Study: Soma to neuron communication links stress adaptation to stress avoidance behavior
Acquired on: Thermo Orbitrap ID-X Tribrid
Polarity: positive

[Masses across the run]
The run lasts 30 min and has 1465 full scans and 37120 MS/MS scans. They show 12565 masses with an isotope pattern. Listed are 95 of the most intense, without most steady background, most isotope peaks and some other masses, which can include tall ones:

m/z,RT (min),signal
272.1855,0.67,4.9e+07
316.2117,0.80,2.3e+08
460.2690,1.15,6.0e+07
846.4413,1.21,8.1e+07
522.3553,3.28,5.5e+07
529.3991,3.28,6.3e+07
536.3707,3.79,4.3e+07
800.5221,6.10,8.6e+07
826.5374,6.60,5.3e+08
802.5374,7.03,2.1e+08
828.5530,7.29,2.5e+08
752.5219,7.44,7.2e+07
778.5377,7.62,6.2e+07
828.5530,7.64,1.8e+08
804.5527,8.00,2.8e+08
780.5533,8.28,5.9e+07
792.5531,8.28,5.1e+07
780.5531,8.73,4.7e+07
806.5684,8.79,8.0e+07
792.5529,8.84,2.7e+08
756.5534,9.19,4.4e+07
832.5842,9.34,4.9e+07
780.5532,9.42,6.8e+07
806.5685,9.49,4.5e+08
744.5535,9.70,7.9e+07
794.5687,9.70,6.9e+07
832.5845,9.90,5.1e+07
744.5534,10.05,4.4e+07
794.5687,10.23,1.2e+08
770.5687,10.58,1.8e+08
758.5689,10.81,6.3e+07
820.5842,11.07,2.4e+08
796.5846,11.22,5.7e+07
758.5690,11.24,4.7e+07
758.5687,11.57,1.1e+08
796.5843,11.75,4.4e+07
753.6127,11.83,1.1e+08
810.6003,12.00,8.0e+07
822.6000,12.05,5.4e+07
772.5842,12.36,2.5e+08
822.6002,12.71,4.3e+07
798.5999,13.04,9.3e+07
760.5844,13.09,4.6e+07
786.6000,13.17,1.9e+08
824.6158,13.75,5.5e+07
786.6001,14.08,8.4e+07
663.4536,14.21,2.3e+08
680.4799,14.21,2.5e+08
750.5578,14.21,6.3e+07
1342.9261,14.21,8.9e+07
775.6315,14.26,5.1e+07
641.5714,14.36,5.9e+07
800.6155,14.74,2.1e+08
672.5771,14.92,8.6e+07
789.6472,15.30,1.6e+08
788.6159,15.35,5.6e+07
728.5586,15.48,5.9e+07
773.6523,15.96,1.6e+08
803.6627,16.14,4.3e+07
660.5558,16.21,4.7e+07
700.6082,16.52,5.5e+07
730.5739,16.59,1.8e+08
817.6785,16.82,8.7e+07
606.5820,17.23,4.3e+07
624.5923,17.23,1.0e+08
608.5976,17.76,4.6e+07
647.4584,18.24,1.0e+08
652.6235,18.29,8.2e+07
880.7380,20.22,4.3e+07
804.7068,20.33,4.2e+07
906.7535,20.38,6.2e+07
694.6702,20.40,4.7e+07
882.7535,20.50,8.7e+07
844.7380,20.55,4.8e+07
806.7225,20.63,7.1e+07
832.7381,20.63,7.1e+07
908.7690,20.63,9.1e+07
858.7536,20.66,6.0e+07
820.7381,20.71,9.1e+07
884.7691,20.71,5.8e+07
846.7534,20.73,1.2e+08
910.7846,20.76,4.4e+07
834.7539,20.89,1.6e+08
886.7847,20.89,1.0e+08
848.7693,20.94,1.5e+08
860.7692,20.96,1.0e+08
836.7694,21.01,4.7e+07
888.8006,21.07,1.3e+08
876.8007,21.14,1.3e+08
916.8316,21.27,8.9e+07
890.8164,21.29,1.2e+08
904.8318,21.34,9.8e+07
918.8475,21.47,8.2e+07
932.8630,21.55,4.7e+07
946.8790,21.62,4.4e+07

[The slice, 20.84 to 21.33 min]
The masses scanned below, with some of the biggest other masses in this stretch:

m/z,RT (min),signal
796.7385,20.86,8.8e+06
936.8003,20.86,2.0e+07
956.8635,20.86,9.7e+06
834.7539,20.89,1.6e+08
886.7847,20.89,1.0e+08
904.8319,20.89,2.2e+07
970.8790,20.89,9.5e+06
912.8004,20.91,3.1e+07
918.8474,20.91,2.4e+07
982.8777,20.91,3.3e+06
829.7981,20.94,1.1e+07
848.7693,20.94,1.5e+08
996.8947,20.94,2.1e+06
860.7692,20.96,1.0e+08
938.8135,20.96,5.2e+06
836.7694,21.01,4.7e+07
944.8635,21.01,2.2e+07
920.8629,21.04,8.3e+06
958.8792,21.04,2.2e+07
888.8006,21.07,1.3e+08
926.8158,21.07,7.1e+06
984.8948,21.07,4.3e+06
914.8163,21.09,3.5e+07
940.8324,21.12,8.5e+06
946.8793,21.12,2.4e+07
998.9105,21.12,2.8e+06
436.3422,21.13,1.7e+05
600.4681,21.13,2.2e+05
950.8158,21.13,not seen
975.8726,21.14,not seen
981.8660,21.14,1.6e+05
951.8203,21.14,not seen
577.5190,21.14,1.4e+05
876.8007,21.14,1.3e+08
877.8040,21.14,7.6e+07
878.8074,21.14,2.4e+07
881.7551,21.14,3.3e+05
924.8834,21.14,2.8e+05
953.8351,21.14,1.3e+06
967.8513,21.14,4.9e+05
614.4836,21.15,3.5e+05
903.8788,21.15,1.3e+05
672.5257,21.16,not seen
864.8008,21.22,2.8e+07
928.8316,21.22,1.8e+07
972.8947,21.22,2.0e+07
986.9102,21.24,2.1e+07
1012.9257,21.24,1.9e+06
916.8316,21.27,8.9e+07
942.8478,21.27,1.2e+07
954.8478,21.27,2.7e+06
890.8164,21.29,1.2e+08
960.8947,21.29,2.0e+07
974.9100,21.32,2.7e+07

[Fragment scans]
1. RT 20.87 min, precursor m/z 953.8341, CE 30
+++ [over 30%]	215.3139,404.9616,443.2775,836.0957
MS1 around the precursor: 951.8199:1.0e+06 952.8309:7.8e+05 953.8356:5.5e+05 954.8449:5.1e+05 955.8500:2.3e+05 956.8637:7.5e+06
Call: Ion formula probably C61H110NO6+. The selected precursor is its M+1 isotope peak.

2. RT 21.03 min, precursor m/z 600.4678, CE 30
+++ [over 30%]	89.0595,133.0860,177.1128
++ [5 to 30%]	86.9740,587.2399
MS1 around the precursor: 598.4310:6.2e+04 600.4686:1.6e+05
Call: Likely Polidocanol, CCCCCCCCCCCCOCCOCCOCCOCCOCCOCCOCCOCCOCCO or a close isomer (C30H62O10, [M+NH4]+).
Peaks: m/z 89.0595 C4H9O2+; m/z 133.0860 C6H13O3+

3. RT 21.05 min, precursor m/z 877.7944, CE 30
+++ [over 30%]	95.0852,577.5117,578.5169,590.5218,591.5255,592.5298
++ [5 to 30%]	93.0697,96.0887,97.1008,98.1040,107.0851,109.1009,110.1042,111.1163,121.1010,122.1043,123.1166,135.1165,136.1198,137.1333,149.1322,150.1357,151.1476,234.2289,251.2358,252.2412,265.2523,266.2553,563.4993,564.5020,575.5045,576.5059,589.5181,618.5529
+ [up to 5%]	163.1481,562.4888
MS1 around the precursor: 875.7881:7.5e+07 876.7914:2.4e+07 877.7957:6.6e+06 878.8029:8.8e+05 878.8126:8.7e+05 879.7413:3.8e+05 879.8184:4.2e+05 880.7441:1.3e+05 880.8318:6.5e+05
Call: The ion is C54H105N2O6+. Another ion of the same compound would help confirm this.
Peaks: m/z 93.0697 C7H9+; m/z 95.0852 C7H11+; m/z 97.1008 C7H13+; m/z 107.0851 C8H11+; m/z 109.1009 C8H13+; m/z 111.1163 C8H15+; m/z 121.1010 C9H13+; m/z 123.1166 C9H15+; m/z 135.1165 C10H15+; m/z 149.1322 C11H17+; m/z 151.1476 C11H19+; m/z 163.1481 C12H19+; m/z 251.2358 C17H31O+; m/z 265.2523 C18H33O+; m/z 563.4993 C31H67N2O6+; m/z 589.5181 C38H69O4+; m/z 592.5298 C37H70NO4+

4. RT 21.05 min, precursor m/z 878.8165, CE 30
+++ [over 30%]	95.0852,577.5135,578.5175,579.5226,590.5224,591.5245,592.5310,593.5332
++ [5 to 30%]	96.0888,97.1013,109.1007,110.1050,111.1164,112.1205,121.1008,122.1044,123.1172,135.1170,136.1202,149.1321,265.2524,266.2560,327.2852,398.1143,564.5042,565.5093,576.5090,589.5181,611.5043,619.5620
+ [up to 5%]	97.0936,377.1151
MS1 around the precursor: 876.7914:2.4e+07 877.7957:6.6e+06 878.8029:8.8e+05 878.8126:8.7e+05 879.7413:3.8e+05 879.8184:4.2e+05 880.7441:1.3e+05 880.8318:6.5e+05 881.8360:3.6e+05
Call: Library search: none. Formula: undetermined. By mass alone: 149.1321 C11H17+, 135.1170 C10H15+, 121.1008 C9H13+, 111.1164 C8H15+, 109.1007 C8H13+, 97.1013 C7H13+, 95.0852 C7H11+. The spectrum may be mixed.

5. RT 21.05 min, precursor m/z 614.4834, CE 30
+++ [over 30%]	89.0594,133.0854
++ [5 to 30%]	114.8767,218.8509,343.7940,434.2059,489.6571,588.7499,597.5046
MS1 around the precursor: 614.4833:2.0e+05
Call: Tentatively CCCCCCCCCCCCCOCCOCCOCCOCCOCCOCCOCCOCCOCCO or a related isomer (C31H64O10, [M+NH4]+).
Ranked candidates for C31H64O10 [M+NH4]+: CCCCCCCCCCCCCOCCOCCOCCOCCOCCOCCOCCOCCOCCO (20%); CCCCCCCOCCOCCOCCOCCOCCOCCOCCOCCOCCOCCCCCC (3%); not listed (77%)
Peaks: m/z 89.0594 C4H9O2+; m/z 133.0854 C6H13O3+

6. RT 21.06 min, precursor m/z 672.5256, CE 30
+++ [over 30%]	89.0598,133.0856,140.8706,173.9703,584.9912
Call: Tentatively CCCCCCCCCCCCCCOCCOCCOCCOCCOCCOCCOCCOCCOCCOCCO or a related isomer (C34H70O11, [M+NH4]+).
Ranked candidates for C34H70O11 [M+NH4]+: CCCCCCCCCCCCCCOCCOCCOCCOCCOCCOCCOCCOCCOCCOCCO (28%); CCCCCCCCOCCOCCOCCOCCOCCOCCOCCOCCOCCOCCOCCCCCC (3%); CCCCCCCOCCOCCOCCOCCOCCOCCOCCOCCOCCOCCOCCCCCCC (3%); not listed (66%)
Peaks: m/z 89.0598 C4H9O2+; m/z 133.0856 C6H13O3+

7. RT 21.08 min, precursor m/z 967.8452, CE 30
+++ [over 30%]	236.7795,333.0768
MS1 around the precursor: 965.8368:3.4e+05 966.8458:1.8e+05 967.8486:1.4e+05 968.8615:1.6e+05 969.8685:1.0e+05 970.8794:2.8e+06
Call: Ion formula probably C61H111N2O6+. Another ion of the same compound would help confirm this.

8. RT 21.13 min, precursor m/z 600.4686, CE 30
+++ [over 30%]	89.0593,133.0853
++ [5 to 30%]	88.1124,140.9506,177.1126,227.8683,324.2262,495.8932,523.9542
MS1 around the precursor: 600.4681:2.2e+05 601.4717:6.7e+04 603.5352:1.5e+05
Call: Tentatively Polidocanol, CCCCCCCCCCCCOCCOCCOCCOCCOCCOCCOCCOCCOCCO or a related isomer (C30H62O10, [M+NH4]+). A better scan would help confirm this.
Peaks: m/z 89.0593 C4H9O2+; m/z 133.0853 C6H13O3+; m/z 177.1126 C8H17O4+

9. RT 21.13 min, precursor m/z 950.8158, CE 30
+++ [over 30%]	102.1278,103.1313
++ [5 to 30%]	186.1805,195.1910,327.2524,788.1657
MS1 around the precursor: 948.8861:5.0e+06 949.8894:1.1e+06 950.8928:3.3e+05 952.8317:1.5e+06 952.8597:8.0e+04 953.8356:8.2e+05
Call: The ion is C59H109NNaO6+. Another ion of the same compound would help confirm this.
Peaks: m/z 102.1278 C6H16N+; m/z 327.2524 C19H35O4+

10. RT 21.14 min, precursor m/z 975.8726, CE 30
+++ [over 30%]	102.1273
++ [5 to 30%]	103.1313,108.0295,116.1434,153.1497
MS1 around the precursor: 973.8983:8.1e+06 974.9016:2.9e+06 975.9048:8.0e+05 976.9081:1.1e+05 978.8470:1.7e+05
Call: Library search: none. Formula: undetermined. By mass alone: 116.1434 C7H18N+, 102.1273 C6H16N+.

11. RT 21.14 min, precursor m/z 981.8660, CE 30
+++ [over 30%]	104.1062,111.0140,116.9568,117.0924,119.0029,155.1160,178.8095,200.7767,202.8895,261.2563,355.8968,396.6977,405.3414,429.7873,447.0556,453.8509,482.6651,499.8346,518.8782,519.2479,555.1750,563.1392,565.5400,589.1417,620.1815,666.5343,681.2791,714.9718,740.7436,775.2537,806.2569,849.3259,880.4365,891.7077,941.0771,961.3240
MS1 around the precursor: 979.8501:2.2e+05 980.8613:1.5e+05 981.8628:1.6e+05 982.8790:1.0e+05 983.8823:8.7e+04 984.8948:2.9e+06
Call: Ion formula probably C63H114NO6+. The selected precursor is its M+1 isotope peak.

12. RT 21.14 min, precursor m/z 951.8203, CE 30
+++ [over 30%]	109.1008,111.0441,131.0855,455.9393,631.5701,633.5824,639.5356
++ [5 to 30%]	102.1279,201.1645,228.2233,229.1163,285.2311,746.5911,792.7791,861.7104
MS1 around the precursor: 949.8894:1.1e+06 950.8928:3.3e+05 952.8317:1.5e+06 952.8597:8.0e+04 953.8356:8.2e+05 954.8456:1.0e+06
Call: Ion formula probably C61H108NO6+. The selected precursor is its M+1 isotope peak.

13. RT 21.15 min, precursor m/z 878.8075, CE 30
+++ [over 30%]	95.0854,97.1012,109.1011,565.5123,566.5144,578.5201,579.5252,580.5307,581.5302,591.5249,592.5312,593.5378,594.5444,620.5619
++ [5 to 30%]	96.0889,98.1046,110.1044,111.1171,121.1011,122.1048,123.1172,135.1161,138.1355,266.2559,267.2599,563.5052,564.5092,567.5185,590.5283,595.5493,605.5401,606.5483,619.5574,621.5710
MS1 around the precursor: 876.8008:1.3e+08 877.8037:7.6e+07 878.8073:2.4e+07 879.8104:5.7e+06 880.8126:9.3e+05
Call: The ion is C55H106NO6+. The selected precursor is its M+2 isotope peak.

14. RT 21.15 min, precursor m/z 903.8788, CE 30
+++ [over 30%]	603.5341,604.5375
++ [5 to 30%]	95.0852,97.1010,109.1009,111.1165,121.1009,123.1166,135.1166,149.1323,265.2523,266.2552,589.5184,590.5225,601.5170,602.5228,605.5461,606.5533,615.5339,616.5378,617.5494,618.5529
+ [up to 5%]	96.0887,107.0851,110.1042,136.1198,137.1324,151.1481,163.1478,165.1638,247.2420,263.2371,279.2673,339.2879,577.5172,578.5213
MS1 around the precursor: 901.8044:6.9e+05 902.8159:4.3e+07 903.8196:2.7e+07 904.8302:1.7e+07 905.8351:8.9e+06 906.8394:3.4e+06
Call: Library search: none. Formula: undetermined. By mass alone: 149.1323 C11H17+, 135.1166 C10H15+, 123.1166 C9H15+, 121.1009 C9H13+, 111.1165 C8H15+, 109.1009 C8H13+, 97.1010 C7H13+, 95.0852 C7H11+. The spectrum may be mixed.

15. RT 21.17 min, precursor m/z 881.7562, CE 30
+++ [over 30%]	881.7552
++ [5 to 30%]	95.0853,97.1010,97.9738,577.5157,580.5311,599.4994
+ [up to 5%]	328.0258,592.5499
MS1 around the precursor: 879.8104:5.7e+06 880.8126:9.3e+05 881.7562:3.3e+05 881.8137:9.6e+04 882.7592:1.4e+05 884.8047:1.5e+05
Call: Ion formula probably C55H102NaO6+. The call may need more than this one scan.
Peaks: m/z 95.0853 C7H11+; m/z 97.1010 C7H13+; m/z 577.5157 C35H70NaO4+; m/z 599.4994 C37H68NaO4+; m/z 881.7552 C55H102NaO6+ (precursor)

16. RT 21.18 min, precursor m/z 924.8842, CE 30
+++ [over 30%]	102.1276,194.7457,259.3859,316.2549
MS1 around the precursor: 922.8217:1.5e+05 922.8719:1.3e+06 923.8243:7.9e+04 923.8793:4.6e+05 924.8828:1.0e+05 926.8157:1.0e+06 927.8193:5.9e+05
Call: Ion formula probably C58H116NO6+. The selected precursor is its M+2 isotope peak.

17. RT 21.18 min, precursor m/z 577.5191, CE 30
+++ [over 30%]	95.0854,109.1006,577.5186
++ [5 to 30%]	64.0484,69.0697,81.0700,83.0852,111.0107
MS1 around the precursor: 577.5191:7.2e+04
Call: Ion formula probably C37H69O4+.
Peaks: m/z 69.0697 C5H9+; m/z 81.0700 C6H9+; m/z 83.0852 C6H11+; m/z 95.0854 C7H11+; m/z 109.1006 C8H13+; m/z 577.5186 C37H69O4+ (precursor)

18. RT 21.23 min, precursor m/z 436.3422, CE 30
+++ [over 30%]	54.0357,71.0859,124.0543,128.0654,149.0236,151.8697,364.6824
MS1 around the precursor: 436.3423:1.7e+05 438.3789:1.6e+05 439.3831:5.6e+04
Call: Ion formula probably C26H46NO4+. Some main peaks are unassigned, so the spectrum may be mixed.

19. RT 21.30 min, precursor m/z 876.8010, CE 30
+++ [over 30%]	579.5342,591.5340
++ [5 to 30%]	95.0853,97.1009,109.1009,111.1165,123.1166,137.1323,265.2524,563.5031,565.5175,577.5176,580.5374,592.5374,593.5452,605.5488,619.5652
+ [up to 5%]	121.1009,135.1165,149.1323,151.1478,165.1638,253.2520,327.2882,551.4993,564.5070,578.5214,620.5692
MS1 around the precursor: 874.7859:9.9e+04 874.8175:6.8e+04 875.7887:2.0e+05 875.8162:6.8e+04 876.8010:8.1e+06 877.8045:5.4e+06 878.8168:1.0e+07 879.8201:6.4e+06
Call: Ion formula probably C55H106NO6+.
Peaks: m/z 95.0853 C7H11+; m/z 97.1009 C7H13+; m/z 109.1009 C8H13+; m/z 111.1165 C8H15+; m/z 121.1009 C9H13+; m/z 123.1166 C9H15+; m/z 135.1165 C10H15+; m/z 137.1323 C10H17+; m/z 265.2524 C18H33O+; m/z 563.5031 C36H67O4+; m/z 565.5175 C36H69O4+; m/z 577.5176 C37H69O4+; m/z 579.5342 C37H71O4+; m/z 591.5340 C38H71O4+; m/z 605.5488 C39H73O4+; m/z 619.5652 C40H75O4+

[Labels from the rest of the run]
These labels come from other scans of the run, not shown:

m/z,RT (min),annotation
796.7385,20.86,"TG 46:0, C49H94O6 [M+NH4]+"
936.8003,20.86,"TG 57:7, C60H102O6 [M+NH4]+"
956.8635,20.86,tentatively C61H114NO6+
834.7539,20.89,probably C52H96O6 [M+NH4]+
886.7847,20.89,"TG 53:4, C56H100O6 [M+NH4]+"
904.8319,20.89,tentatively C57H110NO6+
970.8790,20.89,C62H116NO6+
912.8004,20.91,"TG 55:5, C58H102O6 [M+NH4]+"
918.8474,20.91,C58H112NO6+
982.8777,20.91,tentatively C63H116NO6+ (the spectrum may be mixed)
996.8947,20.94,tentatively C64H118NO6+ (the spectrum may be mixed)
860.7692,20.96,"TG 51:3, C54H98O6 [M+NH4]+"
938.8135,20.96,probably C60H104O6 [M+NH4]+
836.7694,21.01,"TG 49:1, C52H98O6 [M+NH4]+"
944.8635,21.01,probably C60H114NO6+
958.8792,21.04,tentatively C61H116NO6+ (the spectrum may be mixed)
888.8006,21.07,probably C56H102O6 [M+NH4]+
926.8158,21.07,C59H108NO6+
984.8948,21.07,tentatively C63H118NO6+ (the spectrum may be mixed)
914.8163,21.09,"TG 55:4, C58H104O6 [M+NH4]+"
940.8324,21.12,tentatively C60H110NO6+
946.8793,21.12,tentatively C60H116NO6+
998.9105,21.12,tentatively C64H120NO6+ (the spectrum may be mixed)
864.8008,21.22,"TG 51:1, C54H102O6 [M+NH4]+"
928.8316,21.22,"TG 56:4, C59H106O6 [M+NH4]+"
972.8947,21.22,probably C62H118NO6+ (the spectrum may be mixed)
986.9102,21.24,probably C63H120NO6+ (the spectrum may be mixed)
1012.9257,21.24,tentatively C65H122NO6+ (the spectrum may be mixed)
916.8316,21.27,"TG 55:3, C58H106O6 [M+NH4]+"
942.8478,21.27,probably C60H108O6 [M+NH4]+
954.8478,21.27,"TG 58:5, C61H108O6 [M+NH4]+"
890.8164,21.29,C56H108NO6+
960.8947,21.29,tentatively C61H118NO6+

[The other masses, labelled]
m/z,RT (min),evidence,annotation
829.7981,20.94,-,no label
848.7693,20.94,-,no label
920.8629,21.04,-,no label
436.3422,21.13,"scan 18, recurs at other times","tentatively C26H46NO4+ (the spectrum may be mixed) (perhaps background, or a peak's tail)"
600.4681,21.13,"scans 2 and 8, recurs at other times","likely Polidocanol or an isomer, C30H62O10 [M+NH4]+, usually a lab contaminant (perhaps background, or a peak's tail)"
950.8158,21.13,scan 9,"probably C59H109NNaO6+ (not in the survey scan, so doubtful)"
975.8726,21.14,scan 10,no label
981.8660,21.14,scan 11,perhaps an isotope peak of C63H114NO6+
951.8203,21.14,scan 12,"perhaps an isotope peak of C61H108NO6+ (not in the survey scan, so doubtful)"
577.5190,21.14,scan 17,tentatively C37H69O4+
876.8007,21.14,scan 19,tentatively C55H106NO6+
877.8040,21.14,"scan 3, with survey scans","probably an isotope peak of 876.8007, and not the ion that its scan alone suggests"
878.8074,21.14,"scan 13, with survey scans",probably an isotope peak of 876.8007
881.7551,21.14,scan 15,tentatively C55H102NaO6+
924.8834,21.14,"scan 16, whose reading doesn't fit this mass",no label
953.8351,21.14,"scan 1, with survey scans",probably an isotope peak of 952.8314
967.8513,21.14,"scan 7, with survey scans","probably an isotope peak of 966.8474, and not the ion that its scan alone suggests"
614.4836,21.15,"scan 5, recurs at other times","tentatively CCCCCCCCCCCCCOCCOCCOCCOCCOCCOCCOCCOCCOCCO or an isomer, C31H64O10 [M+NH4]+, usually a lab contaminant (perhaps background, or a peak's tail)"
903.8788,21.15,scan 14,no label
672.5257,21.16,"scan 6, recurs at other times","tentatively CCCCCCCCCCCCCCOCCOCCOCCOCCOCCOCCOCCOCCOCCOCCO or an isomer, C34H70O11 [M+NH4]+, usually a lab contaminant (not in the survey scan, so doubtful) (perhaps background, or a peak's tail)"
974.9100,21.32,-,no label